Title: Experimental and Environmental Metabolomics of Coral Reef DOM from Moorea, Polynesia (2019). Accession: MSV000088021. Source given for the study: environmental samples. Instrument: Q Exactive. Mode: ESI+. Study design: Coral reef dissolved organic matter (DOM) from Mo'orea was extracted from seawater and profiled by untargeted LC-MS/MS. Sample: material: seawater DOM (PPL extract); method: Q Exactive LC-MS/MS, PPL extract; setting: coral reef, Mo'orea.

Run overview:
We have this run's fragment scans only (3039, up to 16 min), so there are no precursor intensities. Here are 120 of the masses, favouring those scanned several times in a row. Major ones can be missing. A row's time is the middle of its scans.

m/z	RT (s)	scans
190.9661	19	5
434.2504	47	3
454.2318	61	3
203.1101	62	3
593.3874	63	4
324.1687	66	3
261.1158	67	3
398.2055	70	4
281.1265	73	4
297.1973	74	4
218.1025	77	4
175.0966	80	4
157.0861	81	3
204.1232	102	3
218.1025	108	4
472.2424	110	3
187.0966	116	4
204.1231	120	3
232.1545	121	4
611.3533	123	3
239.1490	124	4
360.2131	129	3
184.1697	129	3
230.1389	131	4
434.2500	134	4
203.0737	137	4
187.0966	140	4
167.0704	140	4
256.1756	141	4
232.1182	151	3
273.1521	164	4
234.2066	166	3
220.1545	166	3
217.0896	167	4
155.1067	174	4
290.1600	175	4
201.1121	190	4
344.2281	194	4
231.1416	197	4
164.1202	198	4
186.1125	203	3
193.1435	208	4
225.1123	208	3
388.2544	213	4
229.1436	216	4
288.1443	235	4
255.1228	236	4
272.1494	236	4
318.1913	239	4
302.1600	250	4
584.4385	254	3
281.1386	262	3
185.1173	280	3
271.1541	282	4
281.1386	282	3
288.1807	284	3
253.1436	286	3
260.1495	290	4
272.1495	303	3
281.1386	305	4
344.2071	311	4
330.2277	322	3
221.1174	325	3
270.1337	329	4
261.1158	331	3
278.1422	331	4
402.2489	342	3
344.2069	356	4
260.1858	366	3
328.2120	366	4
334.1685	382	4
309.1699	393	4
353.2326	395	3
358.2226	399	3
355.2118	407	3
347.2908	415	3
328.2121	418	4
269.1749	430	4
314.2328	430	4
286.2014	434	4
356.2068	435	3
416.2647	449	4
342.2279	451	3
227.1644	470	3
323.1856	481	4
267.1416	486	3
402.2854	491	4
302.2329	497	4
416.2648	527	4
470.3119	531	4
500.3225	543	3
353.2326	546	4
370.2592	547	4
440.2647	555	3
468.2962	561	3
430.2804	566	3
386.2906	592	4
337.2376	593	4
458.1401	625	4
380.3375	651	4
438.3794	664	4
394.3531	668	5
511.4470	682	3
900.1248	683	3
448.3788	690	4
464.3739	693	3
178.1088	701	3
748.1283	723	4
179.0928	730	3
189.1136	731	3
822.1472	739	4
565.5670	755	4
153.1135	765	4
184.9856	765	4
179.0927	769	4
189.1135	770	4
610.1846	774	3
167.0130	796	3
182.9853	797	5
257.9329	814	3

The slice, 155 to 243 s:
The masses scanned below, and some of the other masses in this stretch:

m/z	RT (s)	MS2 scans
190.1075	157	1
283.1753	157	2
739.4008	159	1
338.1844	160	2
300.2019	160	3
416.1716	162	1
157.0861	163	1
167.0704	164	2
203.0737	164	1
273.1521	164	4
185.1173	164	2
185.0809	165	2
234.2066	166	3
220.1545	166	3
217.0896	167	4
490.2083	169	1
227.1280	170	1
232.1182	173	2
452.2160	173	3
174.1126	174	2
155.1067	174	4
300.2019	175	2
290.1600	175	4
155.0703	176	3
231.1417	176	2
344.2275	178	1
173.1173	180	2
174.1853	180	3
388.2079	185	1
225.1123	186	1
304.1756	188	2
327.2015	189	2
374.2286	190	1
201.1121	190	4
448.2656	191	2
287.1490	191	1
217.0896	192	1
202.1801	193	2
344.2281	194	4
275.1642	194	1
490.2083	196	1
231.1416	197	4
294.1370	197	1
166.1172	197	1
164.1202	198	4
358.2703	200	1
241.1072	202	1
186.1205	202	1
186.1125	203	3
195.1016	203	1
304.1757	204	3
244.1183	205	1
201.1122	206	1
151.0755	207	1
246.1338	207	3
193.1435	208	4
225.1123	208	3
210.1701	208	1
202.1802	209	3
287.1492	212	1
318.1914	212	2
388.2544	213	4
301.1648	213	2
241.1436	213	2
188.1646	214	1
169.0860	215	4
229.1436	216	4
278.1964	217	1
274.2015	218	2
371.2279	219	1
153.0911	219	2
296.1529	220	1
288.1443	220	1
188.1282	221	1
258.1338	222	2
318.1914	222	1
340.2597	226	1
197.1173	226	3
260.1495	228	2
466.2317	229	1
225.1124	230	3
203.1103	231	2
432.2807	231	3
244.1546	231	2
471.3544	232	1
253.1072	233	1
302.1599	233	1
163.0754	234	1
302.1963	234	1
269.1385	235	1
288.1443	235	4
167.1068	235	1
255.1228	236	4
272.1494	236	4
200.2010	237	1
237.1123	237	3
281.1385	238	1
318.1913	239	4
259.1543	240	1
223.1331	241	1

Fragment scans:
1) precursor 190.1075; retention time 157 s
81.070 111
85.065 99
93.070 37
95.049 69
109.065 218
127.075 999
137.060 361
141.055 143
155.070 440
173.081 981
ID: Composition C8H16NO4+; not identified further. Estimated probability 1.00.
Peak assignments:
- m/z 81.070 C6H9+ loss of C2H7NO4
- m/z 85.065 C5H9O+ loss of C3H7NO3
- m/z 95.049 C6H7O+
- m/z 109.065 C7H9O+
- m/z 127.075 C7H11O2+ loss of CH5NO2
- m/z 137.060 C8H9O2+ loss of 2 H2O + NH3
- m/z 141.055 C7H9O3+
- m/z 155.070 C8H11O3+ loss of H2O + NH3
- m/z 173.081 C8H13O4+ loss of NH3

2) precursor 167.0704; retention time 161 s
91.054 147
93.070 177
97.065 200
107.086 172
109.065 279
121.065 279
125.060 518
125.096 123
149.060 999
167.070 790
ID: Composition C9H11O3+; not identified further. Estimated probability 1.00.
Peak assignments:
- m/z 91.054 C7H7+ loss of C2H4O3
- m/z 93.070 C7H9+ loss of C2H2O3
- m/z 97.065 C6H9O+ loss of C3H2O2
- m/z 109.065 C7H9O+ loss of C2H2O2
- m/z 121.065 C8H9O+ loss of CH2O2
- m/z 125.060 C7H9O2+ loss of C2H2O
- m/z 149.060 C9H9O2+ loss of H2O
- m/z 167.070 C9H11O3+ (precursor)

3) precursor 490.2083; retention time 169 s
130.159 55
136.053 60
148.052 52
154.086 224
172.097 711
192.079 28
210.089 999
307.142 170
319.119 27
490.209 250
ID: Small ions: 172.097 C8H14NO3+, 154.086 C8H12NO2+, 130.159 C8H20N+.

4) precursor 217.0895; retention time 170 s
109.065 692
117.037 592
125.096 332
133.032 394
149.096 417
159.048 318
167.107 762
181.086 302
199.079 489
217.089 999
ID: Best ion formula, uncertain: C10H17O3S+. Estimated probability 0.80.
Peak assignments:
- m/z 109.065 C7H9O+ loss of C3H8O2S
- m/z 117.037 C5H9OS+ loss of C5H8O2
- m/z 125.096 C8H13O+ loss of C2H4O2S
- m/z 133.032 C5H9O2S+ loss of C5H8O
- m/z 159.048 C7H11O2S+ loss of C3H6O
- m/z 167.107 C10H15O2+ loss of H2OS
- m/z 181.086 C10H13O3+
- m/z 199.079 C10H15O2S+ loss of H2O
- m/z 217.089 C10H17O3S+ (precursor)

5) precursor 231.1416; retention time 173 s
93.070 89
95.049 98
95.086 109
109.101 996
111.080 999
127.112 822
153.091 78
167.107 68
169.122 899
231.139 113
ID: Composition C12H23O2S+; not identified further. Estimated probability 0.99.
Peak assignments:
- m/z 93.070 C7H9+
- m/z 95.049 C6H7O+
- m/z 95.086 C7H11+ loss of C5H12O2S
- m/z 109.101 C8H13+ loss of C4H10O2S
- m/z 111.080 C7H11O+ loss of C5H12OS
- m/z 127.112 C8H15O+ loss of C4H8OS
- m/z 153.091 C9H13O2+
- m/z 167.107 C10H15O2+
- m/z 169.122 C10H17O2+ loss of C2H6S
- m/z 231.139 C12H23O2S+ (precursor)

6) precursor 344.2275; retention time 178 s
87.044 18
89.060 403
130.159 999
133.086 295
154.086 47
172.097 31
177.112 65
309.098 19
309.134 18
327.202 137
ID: Composition C14H34NO8+; not identified further. Estimated probability 0.92. Likely class: Organooxygen compounds.
Peak assignments:
- m/z 89.060 C4H9O2+
- m/z 154.086 C8H12NO2+
- m/z 177.112 C8H17O4+
- m/z 327.202 C14H31O8+ loss of NH3

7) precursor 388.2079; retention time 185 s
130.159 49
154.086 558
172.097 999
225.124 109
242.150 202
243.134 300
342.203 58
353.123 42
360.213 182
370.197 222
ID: C17H30N3O7+; most likely C17H29N3O7 as [M+H]+. No structure assigned. Estimated probability 0.86.
Peak assignments:
- m/z 130.159 C8H20N+
- m/z 154.086 C8H12NO2+
- m/z 172.097 C8H14NO3+
- m/z 225.124 C11H17N2O3+ loss of C6H13NO4
- m/z 242.150 C11H20N3O3+ loss of C6H10O4
- m/z 243.134 C11H19N2O4+ loss of C6H11NO3
- m/z 342.203 C16H28N3O5+ loss of CH2O2
- m/z 360.213 C16H30N3O6+ loss of CO
- m/z 370.197 C17H28N3O6+ loss of H2O

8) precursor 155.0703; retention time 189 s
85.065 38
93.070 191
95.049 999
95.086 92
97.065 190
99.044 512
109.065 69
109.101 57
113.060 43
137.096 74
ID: Composition C8H11O3+; not identified further. Estimated probability 1.00.
Peak assignments:
- m/z 93.070 C7H9+ loss of CH2O3
- m/z 95.049 C6H7O+ loss of C2H4O2
- m/z 97.065 C6H9O+ loss of C2H2O2
- m/z 99.044 C5H7O2+ loss of C3H4O
- m/z 109.065 C7H9O+ loss of CH2O2
- m/z 113.060 C6H9O2+ loss of C2H2O

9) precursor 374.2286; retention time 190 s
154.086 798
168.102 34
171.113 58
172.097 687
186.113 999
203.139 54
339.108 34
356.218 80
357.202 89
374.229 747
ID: Composition C17H32N3O6+; not identified further. Estimated probability 1.00.
Peak assignments:
- m/z 154.086 C8H12NO2+
- m/z 171.113 C8H15N2O2+
- m/z 172.097 C8H14NO3+
- m/z 186.113 C9H16NO3+ loss of C8H16N2O3
- m/z 203.139 C9H19N2O3+ loss of C8H13NO3
- m/z 356.218 C17H30N3O5+ loss of H2O
- m/z 357.202 C17H29N2O6+ loss of NH3
- m/z 374.229 C17H32N3O6+ (precursor)

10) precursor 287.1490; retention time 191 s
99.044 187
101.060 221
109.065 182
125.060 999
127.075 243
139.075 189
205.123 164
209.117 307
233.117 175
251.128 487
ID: Composition C14H23O6+; not identified further. Estimated probability 1.00.
Peak assignments:
- m/z 99.044 C5H7O2+ loss of C9H16O4
- m/z 101.060 C5H9O2+ loss of C9H14O4
- m/z 109.065 C7H9O+ loss of C7H14O5
- m/z 125.060 C7H9O2+ loss of C7H14O4
- m/z 127.075 C7H11O2+ loss of C7H12O4
- m/z 139.075 C8H11O2+ loss of C6H12O4
- m/z 205.123 C13H17O2+
- m/z 209.117 C12H17O3+ loss of C2H6O3
- m/z 233.117 C14H17O3+ loss of 3 H2O
- m/z 251.128 C14H19O4+ loss of 2 H2O

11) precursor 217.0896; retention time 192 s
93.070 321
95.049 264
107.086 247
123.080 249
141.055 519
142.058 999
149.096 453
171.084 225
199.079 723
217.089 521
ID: Best ion formula, uncertain: C10H17O3S+. Estimated probability 0.72.
Peak assignments:
- m/z 93.070 C7H9+ loss of C3H8O3S
- m/z 95.049 C6H7O+ loss of C4H10O2S
- m/z 107.086 C8H11+ loss of C2H6O3S
- m/z 141.055 C7H9O3+ loss of C3H8S
- m/z 171.084 C9H15OS+ loss of CH2O2
- m/z 199.079 C10H15O2S+ loss of H2O
- m/z 217.089 C10H17O3S+ (precursor)

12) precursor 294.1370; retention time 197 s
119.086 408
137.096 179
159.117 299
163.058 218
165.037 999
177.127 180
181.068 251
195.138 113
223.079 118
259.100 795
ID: C12H24NO5S+; most likely C12H20O5S as [M+NH4]+. No structure assigned. Estimated probability 0.97.
Peak assignments:
- m/z 119.086 C9H11+
- m/z 137.096 C9H13O+
- m/z 159.117 C12H15+
- m/z 163.058 C10H11S+
- m/z 165.037 C9H9OS+
- m/z 181.068 C10H13OS+
- m/z 195.138 C12H19O2+
- m/z 223.079 C12H15O2S+
- m/z 259.100 C12H19O4S+ loss of H2O + NH3

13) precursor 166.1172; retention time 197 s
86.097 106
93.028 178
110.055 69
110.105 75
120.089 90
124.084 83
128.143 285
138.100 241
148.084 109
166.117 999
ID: Best ion formula, uncertain: C8H19ClN+. What was isolated is the M+2 isotope of that ion.

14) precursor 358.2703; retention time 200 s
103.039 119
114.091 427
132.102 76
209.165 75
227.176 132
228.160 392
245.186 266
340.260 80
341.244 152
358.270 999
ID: Tentatively 6-[6-(6-aminohexanoylamino)hexanoylamino]hexanoic acid, NCCCCCC(=O)NCCCCCC(=O)NCCCCCC(=O)O (C18H35N3O4, [M+H]+). Estimated probability 0.66.
Peak assignments:
- m/z 103.039 C4H7O3+
- m/z 114.091 C6H12NO+
- m/z 132.102 C6H14NO2+
- m/z 209.165 C12H21N2O+ loss of C6H15NO3
- m/z 227.176 C12H23N2O2+ loss of C6H13NO2
- m/z 228.160 C12H22NO3+ loss of C6H14N2O
- m/z 245.186 C12H25N2O3+ loss of C6H11NO
- m/z 340.260 C18H34N3O3+ loss of H2O
- m/z 341.244 C18H33N2O4+ loss of NH3
- m/z 358.270 C18H36N3O4+ (precursor)
Possible structures for C18H35N3O4 [M+H]+ (probability):
- 6-[6-(6-aminohexanoylamino)hexanoylamino]hexanoic acid, NCCCCCC(=O)NCCCCCC(=O)NCCCCCC(=O)O, p=0.66
- not listed, p=0.34

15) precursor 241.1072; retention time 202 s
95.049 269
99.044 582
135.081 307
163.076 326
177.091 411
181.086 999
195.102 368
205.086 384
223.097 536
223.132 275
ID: C12H17O5+; most likely C12H16O5 as [M+H]+. No structure assigned. Estimated probability 0.86.
Peak assignments:
- m/z 95.049 C6H7O+ loss of C6H10O4
- m/z 99.044 C5H7O2+ loss of C7H10O3
- m/z 163.076 C10H11O2+ loss of C2H6O3
- m/z 177.091 C11H13O2+ loss of CH2O2 + H2O
- m/z 181.086 C10H13O3+ loss of C2H4O2
- m/z 195.102 C11H15O3+ loss of CH2O2
- m/z 205.086 C12H13O3+ loss of 2 H2O
- m/z 223.097 C12H15O4+ loss of H2O

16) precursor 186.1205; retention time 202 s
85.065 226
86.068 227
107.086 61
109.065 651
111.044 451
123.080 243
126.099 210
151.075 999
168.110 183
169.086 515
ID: Best ion formula, uncertain: C10H17O3+. What was isolated is the M+1 isotope of that ion. Estimated probability 0.83.

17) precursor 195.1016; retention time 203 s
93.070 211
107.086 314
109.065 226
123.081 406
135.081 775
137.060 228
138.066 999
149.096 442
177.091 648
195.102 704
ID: C11H15O3+; most likely C11H14O3 as [M+H]+. No structure assigned. Estimated probability 0.72.
Peak assignments:
- m/z 93.070 C7H9+ loss of C4H6O3
- m/z 107.086 C8H11+ loss of C3H4O3
- m/z 109.065 C7H9O+ loss of C4H6O2
- m/z 137.060 C8H9O2+ loss of C3H6O
- m/z 177.091 C11H13O2+ loss of H2O
- m/z 195.102 C11H15O3+ (precursor)

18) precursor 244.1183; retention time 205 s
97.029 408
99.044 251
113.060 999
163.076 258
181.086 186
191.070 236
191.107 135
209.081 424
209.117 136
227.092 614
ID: Composition C11H18NO5+; not identified further. Estimated probability 1.00.
Peak assignments:
- m/z 97.029 C5H5O2+ loss of C6H13NO3
- m/z 99.044 C5H7O2+ loss of C6H11NO3
- m/z 113.060 C6H9O2+ loss of C5H9NO3
- m/z 163.076 C10H11O2+
- m/z 181.086 C10H13O3+ loss of CH5NO2
- m/z 191.070 C11H11O3+ loss of 2 H2O + NH3
- m/z 209.081 C11H13O4+ loss of H2O + NH3
- m/z 227.092 C11H15O5+ loss of NH3

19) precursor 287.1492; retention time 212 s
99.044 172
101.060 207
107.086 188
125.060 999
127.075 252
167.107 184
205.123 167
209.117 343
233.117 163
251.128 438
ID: C14H23O6+; most likely C14H22O6 as [M+H]+. No structure assigned. Estimated probability 0.90.
Peak assignments:
- m/z 99.044 C5H7O2+ loss of C9H16O4
- m/z 101.060 C5H9O2+ loss of C9H14O4
- m/z 107.086 C8H11+ loss of C6H12O6
- m/z 125.060 C7H9O2+ loss of C7H14O4
- m/z 127.075 C7H11O2+ loss of C7H12O4
- m/z 167.107 C10H15O2+ loss of C4H8O4
- m/z 205.123 C13H17O2+
- m/z 209.117 C12H17O3+ loss of C2H6O3
- m/z 233.117 C14H17O3+ loss of 3 H2O
- m/z 251.128 C14H19O4+ loss of 2 H2O

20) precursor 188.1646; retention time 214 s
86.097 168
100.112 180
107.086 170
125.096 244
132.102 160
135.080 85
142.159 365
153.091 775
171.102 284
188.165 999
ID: C10H22NO2+; most likely C10H21NO2 as [M+H]+. No structure assigned. Estimated probability 0.99.
Peak assignments:
- m/z 86.097 C5H12N+ loss of C5H10O2
- m/z 100.112 C6H14N+ loss of C4H8O2
- m/z 107.086 C8H11+
- m/z 125.096 C8H13O+
- m/z 132.102 C6H14NO2+ loss of C4H8
- m/z 142.159 C9H20N+ loss of CH2O2
- m/z 188.165 C10H22NO2+ (precursor)
Possible structures for C10H21NO2 [M+H]+ (probability):
- 2-(dibutylamino)acetic acid, CCCCN(CCCC)CC(=O)O, p=0.26
- not listed, p=0.74

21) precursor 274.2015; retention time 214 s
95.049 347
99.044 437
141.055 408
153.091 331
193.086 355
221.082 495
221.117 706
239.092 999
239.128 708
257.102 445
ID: Composition C14H28NO4+; not identified further. Much of the strong signal is not assigned to this ion.

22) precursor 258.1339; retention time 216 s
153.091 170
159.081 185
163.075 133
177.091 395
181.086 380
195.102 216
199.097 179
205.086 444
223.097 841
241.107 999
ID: C12H20NO5+; most likely C12H16O5 as [M+NH4]+. No structure assigned. Estimated probability 1.00.
Peak assignments:
- m/z 153.091 C9H13O2+ loss of C3H7NO3
- m/z 159.081 C11H11O+
- m/z 163.075 C10H11O2+
- m/z 177.091 C11H13O2+
- m/z 181.086 C10H13O3+ loss of C2H7NO2
- m/z 195.102 C11H15O3+ loss of CH5NO2
- m/z 199.097 C10H15O4+ loss of C2H5NO
- m/z 205.086 C12H13O3+ loss of 2 H2O + NH3
- m/z 223.097 C12H15O4+ loss of H2O + NH3
- m/z 241.107 C12H17O5+ loss of NH3

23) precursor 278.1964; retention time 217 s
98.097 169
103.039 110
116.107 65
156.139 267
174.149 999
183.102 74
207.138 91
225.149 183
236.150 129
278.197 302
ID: C13H28NO5+; most likely C13H27NO5 as [M+H]+. No structure assigned. Estimated probability 0.86.
Peak assignments:
- m/z 98.097 C6H12N+ loss of C7H16O5
- m/z 103.039 C4H7O3+ loss of C9H21NO2
- m/z 116.107 C6H14NO+ loss of C7H14O4
- m/z 156.139 C9H18NO+ loss of C4H10O4
- m/z 174.149 C9H20NO2+ loss of C4H8O3
- m/z 183.102 C10H15O3+
- m/z 207.138 C13H19O2+
- m/z 225.149 C13H21O3+ loss of 2 H2O + NH3
- m/z 236.150 C10H22NO5+ loss of C3H6
- m/z 278.197 C13H28NO5+ (precursor)

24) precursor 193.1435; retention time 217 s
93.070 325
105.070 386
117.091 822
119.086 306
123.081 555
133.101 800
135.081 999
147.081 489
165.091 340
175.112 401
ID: C9H21O4+; most likely C9H20O4 as [M+H]+. No structure assigned.

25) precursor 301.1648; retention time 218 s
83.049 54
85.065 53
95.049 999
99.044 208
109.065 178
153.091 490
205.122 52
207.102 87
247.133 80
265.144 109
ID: C15H25O6+; most likely C15H24O6 as [M+H]+. No structure assigned. Estimated probability 0.86.
Peak assignments:
- m/z 83.049 C5H7O+
- m/z 85.065 C5H9O+
- m/z 95.049 C6H7O+
- m/z 99.044 C5H7O2+
- m/z 109.065 C7H9O+ loss of C8H16O5
- m/z 153.091 C9H13O2+ loss of C6H12O4
- m/z 205.122 C13H17O2+
- m/z 207.102 C12H15O3+
- m/z 247.133 C15H19O3+ loss of 3 H2O
- m/z 265.144 C15H21O4+ loss of 2 H2O

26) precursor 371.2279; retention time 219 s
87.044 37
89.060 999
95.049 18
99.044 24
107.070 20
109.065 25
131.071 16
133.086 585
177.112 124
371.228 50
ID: C16H34O9, seen as [M+H]+; assigned to Octaethylene glycol, OCCOCCOCCOCCOCCOCCOCCOCCO. Estimated probability 0.91. Likely class: Organooxygen compounds.
Peak assignments:
- m/z 89.060 C4H9O2+ (piece *CCOCCO)
- m/z 177.112 C8H17O4+ (piece *CCOCCOCCOCCO)
- m/z 371.228 C16H35O9+ (precursor)
Possible structures for C16H34O9 [M+H]+ (probability):
- Octaethylene glycol, OCCOCCOCCOCCOCCOCCOCCOCCO, p=0.91
- not listed, p=0.09

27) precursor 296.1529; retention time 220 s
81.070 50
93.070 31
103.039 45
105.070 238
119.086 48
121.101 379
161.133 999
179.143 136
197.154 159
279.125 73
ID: Best ion formula, uncertain: C12H26NO5S+. Estimated probability 0.55.
Peak assignments:
- m/z 81.070 C6H9+
- m/z 103.039 C4H7O3+ loss of C8H19NO2S
- m/z 105.070 C8H9+
- m/z 119.086 C9H11+
- m/z 161.133 C12H17+
- m/z 197.154 C12H21O2+

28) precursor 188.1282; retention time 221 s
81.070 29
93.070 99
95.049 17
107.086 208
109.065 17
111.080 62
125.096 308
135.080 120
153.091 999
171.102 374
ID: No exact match. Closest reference: gamma-Octanolactone, CCCCC1CCC(=O)O1 ([M+NH4]+ 160.1332), shifted by +27.9949 (+CO). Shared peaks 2, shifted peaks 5. Formula C9H14O3, [M+NH4]+. The link is tentative.
Peak assignments:
- m/z 81.070 C6H9+ loss of C3H9NO3
- m/z 95.049 C6H7O+
- m/z 107.086 C8H11+
- m/z 109.065 C7H9O+
- m/z 111.080 C7H11O+ loss of C2H7NO2
- m/z 125.096 C8H13O+ loss of CH5NO2
- m/z 153.091 C9H13O2+ loss of H2O + NH3
- m/z 171.102 C9H15O3+ loss of NH3

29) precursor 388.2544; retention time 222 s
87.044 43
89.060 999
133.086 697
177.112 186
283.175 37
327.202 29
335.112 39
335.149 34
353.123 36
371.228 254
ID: [M+NH4]+ of C16H34O9, probably Octaethylene glycol, OCCOCCOCCOCCOCCOCCOCCOCCO. Estimated probability 0.89. Likely class: Organooxygen compounds.
Peak assignments:
- m/z 87.044 C4H7O2+
- m/z 89.060 C4H9O2+ (piece *CCOCCO)
- m/z 177.112 C8H17O4+ (piece *CCOCCOCCOCCO)
- m/z 371.228 C16H35O9+ loss of NH3
Possible structures for C16H34O9 [M+NH4]+ (probability):
- Octaethylene glycol, OCCOCCOCCOCCOCCOCCOCCOCCO, p=0.89
- not listed, p=0.11

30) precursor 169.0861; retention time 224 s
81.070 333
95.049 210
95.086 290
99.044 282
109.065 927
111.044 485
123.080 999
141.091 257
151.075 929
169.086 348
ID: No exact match. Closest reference: 3,4-dihydroxyphenylglycol, OCC(O)c1ccc(O)c(O)c1 ([M+H-H2O]+ 153.0546), shifted by +16.0313 (+CH4). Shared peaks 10, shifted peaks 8. That gives C9H13O3+. Treat the relationship as a lead only.
Peak assignments:
- m/z 81.070 C6H9+ loss of C3H4O3
- m/z 95.049 C6H7O+ loss of C3H6O2
- m/z 95.086 C7H11+ loss of C2H2O3
- m/z 109.065 C7H9O+ loss of C2H4O2
- m/z 111.044 C6H7O2+ loss of C3H6O
- m/z 141.091 C8H13O2+ loss of CO
- m/z 151.075 C9H11O2+ loss of H2O
- m/z 169.086 C9H13O3+ (precursor)

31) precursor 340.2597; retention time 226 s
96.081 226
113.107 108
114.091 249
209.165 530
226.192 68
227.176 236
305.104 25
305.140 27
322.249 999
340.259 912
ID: Tentatively O=C1CCCCCNC(=O)CCCCCNC(=O)CCCCCN1 (C18H33N3O3, [M+H]+). Estimated probability 0.69.
Peak assignments:
- m/z 96.081 C6H10N+
- m/z 113.107 C6H13N2+
- m/z 114.091 C6H12NO+
- m/z 209.165 C12H21N2O+ loss of C6H13NO2
- m/z 226.192 C12H24N3O+ loss of C6H10O2
- m/z 227.176 C12H23N2O2+ loss of C6H11NO
- m/z 322.249 C18H32N3O2+ loss of H2O
- m/z 340.259 C18H34N3O3+ (precursor)
Possible structures (probability):
- O=C1CCCCCNC(=O)CCCCCNC(=O)CCCCCN1 as [M+H]+, p=0.69
- 6-[6-(6-aminohexanoylamino)hexanoylamino]hexanoic acid, NCCCCCC(=O)NCCCCCC(=O)NCCCCCC(=O)O as [M+H-H2O]+, p=0.03
- not listed, p=0.28

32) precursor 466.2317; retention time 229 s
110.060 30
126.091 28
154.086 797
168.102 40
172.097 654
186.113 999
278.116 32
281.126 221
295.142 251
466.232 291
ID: Small ions: 172.097 C8H14NO3+, 154.086 C8H12NO2+. Tentative formulas, best first: C24H33N3NaO5+ 0.19.

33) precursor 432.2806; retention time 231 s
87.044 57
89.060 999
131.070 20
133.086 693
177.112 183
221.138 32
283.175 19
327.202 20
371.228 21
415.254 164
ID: [M+NH4]+ of C18H38O10, probably Nonaethylene glycol, OCCOCCOCCOCCOCCOCCOCCOCCOCCO. Estimated probability 0.88. Likely class: Organooxygen compounds.
Peak assignments:
- m/z 87.044 C4H7O2+
- m/z 89.060 C4H9O2+ (piece *CCOCCO)
- m/z 177.112 C8H17O4+ (piece *CCOCCOCCOCCO)
- m/z 415.254 C18H39O10+ loss of NH3
Possible structures for C18H38O10 [M+NH4]+ (probability):
- Nonaethylene glycol, OCCOCCOCCOCCOCCOCCOCCOCCOCCO, p=0.88
- not listed, p=0.12

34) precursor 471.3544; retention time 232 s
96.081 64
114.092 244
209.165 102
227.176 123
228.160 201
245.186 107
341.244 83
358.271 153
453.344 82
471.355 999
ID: Tentatively NCCCCCC(=O)NCCCCCC(=O)NCCCCCC(=O)NCCCCCC(=O)O (C24H46N4O5, [M+H]+). Estimated probability 0.60. Likely class: Fatty Acyls.
Peak assignments:
- m/z 96.081 C6H10N+
- m/z 114.092 C6H12NO+
- m/z 209.165 C12H21N2O+
- m/z 227.176 C12H23N2O2+
- m/z 228.160 C12H22NO3+
- m/z 245.186 C12H25N2O3+
- m/z 341.244 C18H33N2O4+ loss of C6H14N2O
- m/z 358.271 C18H36N3O4+ loss of C6H11NO
- m/z 453.344 C24H45N4O4+ loss of H2O
- m/z 471.355 C24H47N4O5+ (precursor)
Possible structures for C24H46N4O5 [M+H]+ (probability):
- NCCCCCC(=O)NCCCCCC(=O)NCCCCCC(=O)NCCCCCC(=O)O, p=0.60
- not listed, p=0.40

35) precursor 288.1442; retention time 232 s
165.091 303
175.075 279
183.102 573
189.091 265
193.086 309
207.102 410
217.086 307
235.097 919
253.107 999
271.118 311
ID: C13H22NO6+; most likely C13H18O6 as [M+NH4]+. No structure assigned. Estimated probability 1.00.
Peak assignments:
- m/z 165.091 C10H13O2+ loss of C3H9NO4
- m/z 175.075 C11H11O2+
- m/z 183.102 C10H15O3+ loss of C3H7NO3
- m/z 189.091 C12H13O2+
- m/z 193.086 C11H13O3+
- m/z 207.102 C12H15O3+
- m/z 217.086 C13H13O3+
- m/z 235.097 C13H15O4+ loss of 2 H2O + NH3
- m/z 253.107 C13H17O5+ loss of H2O + NH3
- m/z 271.118 C13H19O6+ loss of NH3

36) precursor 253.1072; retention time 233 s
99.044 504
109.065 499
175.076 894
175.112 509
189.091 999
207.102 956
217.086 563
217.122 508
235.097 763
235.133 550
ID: Elutes with scan 35, and the two masses fit one molecule, C13H18O6, as [M+NH4]+ there and [M+H-H2O]+ here. That would make the ion C13H17O5+.
Peak assignments:
- m/z 99.044 C5H7O2+ loss of C8H10O3
- m/z 109.065 C7H9O+ loss of C6H8O4
- m/z 175.076 C11H11O2+ loss of C2H6O3
- m/z 175.112 C12H15O+ loss of CH2O4
- m/z 189.091 C12H13O2+ loss of CH2O2 + H2O
- m/z 207.102 C12H15O3+ loss of CH2O2
- m/z 217.086 C13H13O3+ loss of 2 H2O
- m/z 235.097 C13H15O4+ loss of H2O

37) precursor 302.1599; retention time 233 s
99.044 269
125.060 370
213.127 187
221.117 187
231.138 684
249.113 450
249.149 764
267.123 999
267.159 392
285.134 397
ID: C14H24NO6+; most likely C14H20O6 as [M+NH4]+. No structure assigned. Estimated probability 1.00.
Peak assignments:
- m/z 99.044 C5H7O2+
- m/z 125.060 C7H9O2+ loss of C7H15NO4
- m/z 221.117 C13H17O3+
- m/z 249.113 C14H17O4+ loss of 2 H2O + NH3
- m/z 267.123 C14H19O5+ loss of H2O + NH3
- m/z 285.134 C14H21O6+ loss of NH3

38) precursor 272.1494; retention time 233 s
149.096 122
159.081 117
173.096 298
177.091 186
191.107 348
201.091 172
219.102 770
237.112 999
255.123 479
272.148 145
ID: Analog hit: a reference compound | C=C1C(=O)OC2C1CCC(C)C1(CCC(=O)O1)C2(C)O | [M+NH4]+ | delta -26.0157 | -C2H2. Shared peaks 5, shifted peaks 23. Ion C13H22NO5+, neutral C13H18O5. Likely change: C2H2 fewer. The formula is firmer than the structure.
Peak assignments:
- m/z 159.081 C11H11O+
- m/z 173.096 C12H13O+
- m/z 177.091 C11H13O2+
- m/z 191.107 C12H15O2+
- m/z 201.091 C13H13O2+
- m/z 219.102 C13H15O3+ loss of 2 H2O + NH3
- m/z 237.112 C13H17O4+ loss of H2O + NH3
- m/z 255.123 C13H19O5+ loss of NH3
- m/z 272.148 C13H22NO5+ (precursor)

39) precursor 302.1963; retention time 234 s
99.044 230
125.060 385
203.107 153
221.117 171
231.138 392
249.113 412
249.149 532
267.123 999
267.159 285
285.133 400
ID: C15H28NO5+; most likely C15H24O5 as [M+NH4]+. No structure assigned. Estimated probability 0.87.
Peak assignments:
- m/z 99.044 C5H7O2+
- m/z 125.060 C7H9O2+ loss of C8H19NO3
- m/z 203.107 C13H15O2+
- m/z 221.117 C13H17O3+
- m/z 231.138 C15H19O2+
- m/z 249.149 C15H21O3+ loss of 2 H2O + NH3
- m/z 267.159 C15H23O4+ loss of H2O + NH3

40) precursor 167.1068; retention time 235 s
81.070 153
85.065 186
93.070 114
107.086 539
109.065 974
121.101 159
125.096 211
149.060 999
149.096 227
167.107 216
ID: C10H15O2+; most likely C10H14O2 as [M+H]+. No structure assigned. Estimated probability 0.83.
Peak assignments:
- m/z 81.070 C6H9+ loss of C4H6O2
- m/z 85.065 C5H9O+ loss of C5H6O
- m/z 93.070 C7H9+ loss of C3H6O2
- m/z 107.086 C8H11+ loss of C2H4O2
- m/z 109.065 C7H9O+ loss of C3H6O
- m/z 125.096 C8H13O+ loss of C2H2O
- m/z 167.107 C10H15O2+ (precursor)

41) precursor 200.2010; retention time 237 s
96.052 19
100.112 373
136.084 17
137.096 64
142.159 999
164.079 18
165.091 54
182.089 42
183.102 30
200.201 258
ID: C12H26NO+; most likely C12H25NO as [M+H]+. No structure assigned. Estimated probability 0.98.
Peak assignments:
- m/z 100.112 C6H14N+ loss of C6H12O
- m/z 142.159 C9H20N+ loss of C3H6O
- m/z 200.201 C12H26NO+ (precursor)
Possible structures for C12H25NO [M+H]+ (probability):
- 4-(dibutylamino)butan-2-one, CCCCN(CCCC)CCC(C)=O, p=0.11
- not listed, p=0.89

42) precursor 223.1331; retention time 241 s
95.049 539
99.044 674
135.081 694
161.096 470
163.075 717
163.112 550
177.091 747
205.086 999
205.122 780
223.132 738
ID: Composition C13H19O3+; not identified further. Estimated probability 1.00.
Peak assignments:
- m/z 95.049 C6H7O+ loss of C7H12O2
- m/z 99.044 C5H7O2+ loss of C8H12O
- m/z 161.096 C11H13O+ loss of C2H6O2
- m/z 163.075 C10H11O2+ loss of C3H8O
- m/z 163.112 C11H15O+ loss of C2H4O2
- m/z 177.091 C11H13O2+ loss of C2H6O
- m/z 205.122 C13H17O2+ loss of H2O
- m/z 223.132 C13H19O3+ (precursor)

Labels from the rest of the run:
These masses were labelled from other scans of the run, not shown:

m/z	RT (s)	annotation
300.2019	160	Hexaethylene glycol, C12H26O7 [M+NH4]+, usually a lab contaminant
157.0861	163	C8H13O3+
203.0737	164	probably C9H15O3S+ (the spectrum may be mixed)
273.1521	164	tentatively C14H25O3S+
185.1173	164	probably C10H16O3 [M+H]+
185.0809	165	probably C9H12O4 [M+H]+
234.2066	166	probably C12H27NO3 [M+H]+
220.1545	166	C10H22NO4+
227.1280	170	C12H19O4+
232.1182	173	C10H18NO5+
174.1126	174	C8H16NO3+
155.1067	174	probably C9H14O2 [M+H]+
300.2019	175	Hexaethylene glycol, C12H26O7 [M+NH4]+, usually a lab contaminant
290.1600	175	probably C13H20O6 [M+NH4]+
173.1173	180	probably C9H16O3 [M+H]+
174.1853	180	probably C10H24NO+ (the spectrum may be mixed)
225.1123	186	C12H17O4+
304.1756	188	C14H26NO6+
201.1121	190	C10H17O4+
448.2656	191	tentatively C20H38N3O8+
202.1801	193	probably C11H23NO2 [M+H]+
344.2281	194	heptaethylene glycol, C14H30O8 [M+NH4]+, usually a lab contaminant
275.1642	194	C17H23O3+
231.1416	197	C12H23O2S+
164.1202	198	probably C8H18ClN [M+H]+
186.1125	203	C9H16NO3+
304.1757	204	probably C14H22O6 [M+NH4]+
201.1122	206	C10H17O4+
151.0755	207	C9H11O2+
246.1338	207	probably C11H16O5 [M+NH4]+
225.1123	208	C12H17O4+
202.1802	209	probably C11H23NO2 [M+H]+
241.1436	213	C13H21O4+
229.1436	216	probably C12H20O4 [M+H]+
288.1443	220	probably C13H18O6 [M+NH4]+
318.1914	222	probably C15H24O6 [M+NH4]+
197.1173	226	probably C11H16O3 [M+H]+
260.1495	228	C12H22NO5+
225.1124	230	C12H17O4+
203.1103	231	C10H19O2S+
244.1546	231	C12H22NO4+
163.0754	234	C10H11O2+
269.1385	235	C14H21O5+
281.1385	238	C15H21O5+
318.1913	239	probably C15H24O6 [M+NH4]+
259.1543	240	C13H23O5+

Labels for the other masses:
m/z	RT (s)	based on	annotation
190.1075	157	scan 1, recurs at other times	C8H16NO4+ (perhaps background, or a peak's tail)
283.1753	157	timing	probably [M+H]+ of the molecule that gives 300.2019 (Hexaethylene glycol), usually a lab contaminant
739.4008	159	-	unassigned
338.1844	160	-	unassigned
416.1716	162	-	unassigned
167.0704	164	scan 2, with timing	probably [M+H-H2O]+ of the molecule that gives 185.0809 (C9H12O4)
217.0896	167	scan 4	tentatively C10H17O3S+
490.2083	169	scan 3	unassigned
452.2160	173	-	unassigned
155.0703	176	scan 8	C8H11O3+
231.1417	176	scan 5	C12H23O2S+
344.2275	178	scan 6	C14H34NO8+, in a PEG-type series, so probably a contaminant
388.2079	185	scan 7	probably C17H29N3O7 [M+H]+
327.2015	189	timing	probably [M+H]+ of the molecule that gives 344.2281 (heptaethylene glycol), usually a lab contaminant
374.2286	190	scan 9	C17H32N3O6+
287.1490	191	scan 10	C14H23O6+
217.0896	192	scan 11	tentatively C10H17O3S+
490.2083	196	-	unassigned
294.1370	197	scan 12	probably C12H20O5S [M+NH4]+
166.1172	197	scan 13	perhaps an isotope peak of C8H19ClN+
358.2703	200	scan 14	tentatively 6-[6-(6-aminohexanoylamino)hexanoylamino]hexanoic acid, C18H35N3O4 [M+H]+, usually a lab contaminant
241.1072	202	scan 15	probably C12H16O5 [M+H]+
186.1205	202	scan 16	perhaps an isotope peak of C10H17O3+
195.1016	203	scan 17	probably C11H14O3 [M+H]+
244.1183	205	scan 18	C11H18NO5+
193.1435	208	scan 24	probably C9H20O4 [M+H]+
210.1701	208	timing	probably [M+NH4]+ of the molecule that gives 193.1435 (C9H20O4)
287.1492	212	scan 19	probably C14H22O6 [M+H]+
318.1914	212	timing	probably [M+NH4]+ of the molecule that gives 301.1648 (C15H24O6)
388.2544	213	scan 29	likely Octaethylene glycol, C16H34O9 [M+NH4]+, usually a lab contaminant
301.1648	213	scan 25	probably C15H24O6 [M+H]+
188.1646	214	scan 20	probably C10H21NO2 [M+H]+
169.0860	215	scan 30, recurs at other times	C9H13O3+ (perhaps background, or a peak's tail)
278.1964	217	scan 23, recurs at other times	probably C13H27NO5 [M+H]+ (perhaps background, or a peak's tail)
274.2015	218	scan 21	probably C14H28NO4+ (the spectrum may be mixed)
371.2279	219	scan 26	Octaethylene glycol, C16H34O9 [M+H]+, usually a lab contaminant
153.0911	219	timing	probably [M+H-H2O]+ of the molecule that gives 188.1282 (C9H14O3)
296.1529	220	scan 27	tentatively C12H26NO5S+
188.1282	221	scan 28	probably C9H14O3 [M+NH4]+
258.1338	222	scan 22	probably C12H16O5 [M+NH4]+
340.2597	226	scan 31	tentatively O=C1CCCCCNC(=O)CCCCCNC(=O)CCCCCN1, C18H33N3O3 [M+H]+, usually a lab contaminant
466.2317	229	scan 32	unassigned
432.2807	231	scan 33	likely Nonaethylene glycol, C18H38O10 [M+NH4]+, usually a lab contaminant
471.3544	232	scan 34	tentatively NCCCCCC(=O)NCCCCCC(=O)NCCCCCC(=O)NCCCCCC(=O)O, C24H46N4O5 [M+H]+, usually a lab contaminant
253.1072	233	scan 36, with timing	probably [M+H-H2O]+ of the molecule that gives 288.1443 (C13H18O6)
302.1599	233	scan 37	probably C14H20O6 [M+NH4]+
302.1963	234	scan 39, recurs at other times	probably C15H24O5 [M+NH4]+ (perhaps background, or a peak's tail)
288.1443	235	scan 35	probably C13H18O6 [M+NH4]+
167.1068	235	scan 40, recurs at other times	probably C10H14O2 [M+H]+ (perhaps background, or a peak's tail)
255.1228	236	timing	probably [M+H]+ of the molecule that gives 272.1494 (C13H18O5)
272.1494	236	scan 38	probably C13H18O5 [M+NH4]+
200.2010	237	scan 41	probably C12H25NO [M+H]+
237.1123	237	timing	probably [M+H-H2O]+ of the molecule that gives 272.1494 (C13H18O5)
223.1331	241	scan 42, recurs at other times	C13H19O3+ (perhaps background, or a peak's tail)

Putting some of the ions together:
- At 160 s, 2 masses probably come from one molecule, Hexaethylene glycol (C12H26O7), usually a lab contaminant: 300.2019 [M+NH4]+ and 283.1753 [M+H]+.
- At 165 s, 2 masses probably come from one molecule, C9H12O4: 185.0809 [M+H]+ and 167.0704 [M+H-H2O]+.
- At 194 s, 2 masses probably come from one molecule, heptaethylene glycol (C14H30O8), usually a lab contaminant: 344.2281 [M+NH4]+ and 327.2015 [M+H]+.
- At 208 s, 2 masses probably come from one molecule, C9H20O4: 193.1435 [M+H]+ and 210.1701 [M+NH4]+.
- At 213 s, 2 masses probably come from one molecule, C15H24O6: 301.1648 [M+H]+ and 318.1914 [M+NH4]+.
- At 221 s, 2 masses probably come from one molecule, C9H14O3: 188.1282 [M+NH4]+ and 153.0911 [M+H-H2O]+.
- At 235 s, 2 masses probably come from one molecule, C13H18O6: 288.1443 [M+NH4]+ and 253.1072 [M+H-H2O]+.
- At 236 s, 3 masses probably come from one molecule, C13H18O5: 272.1494 [M+NH4]+, 255.1228 [M+H]+ and 237.1123 [M+H-H2O]+.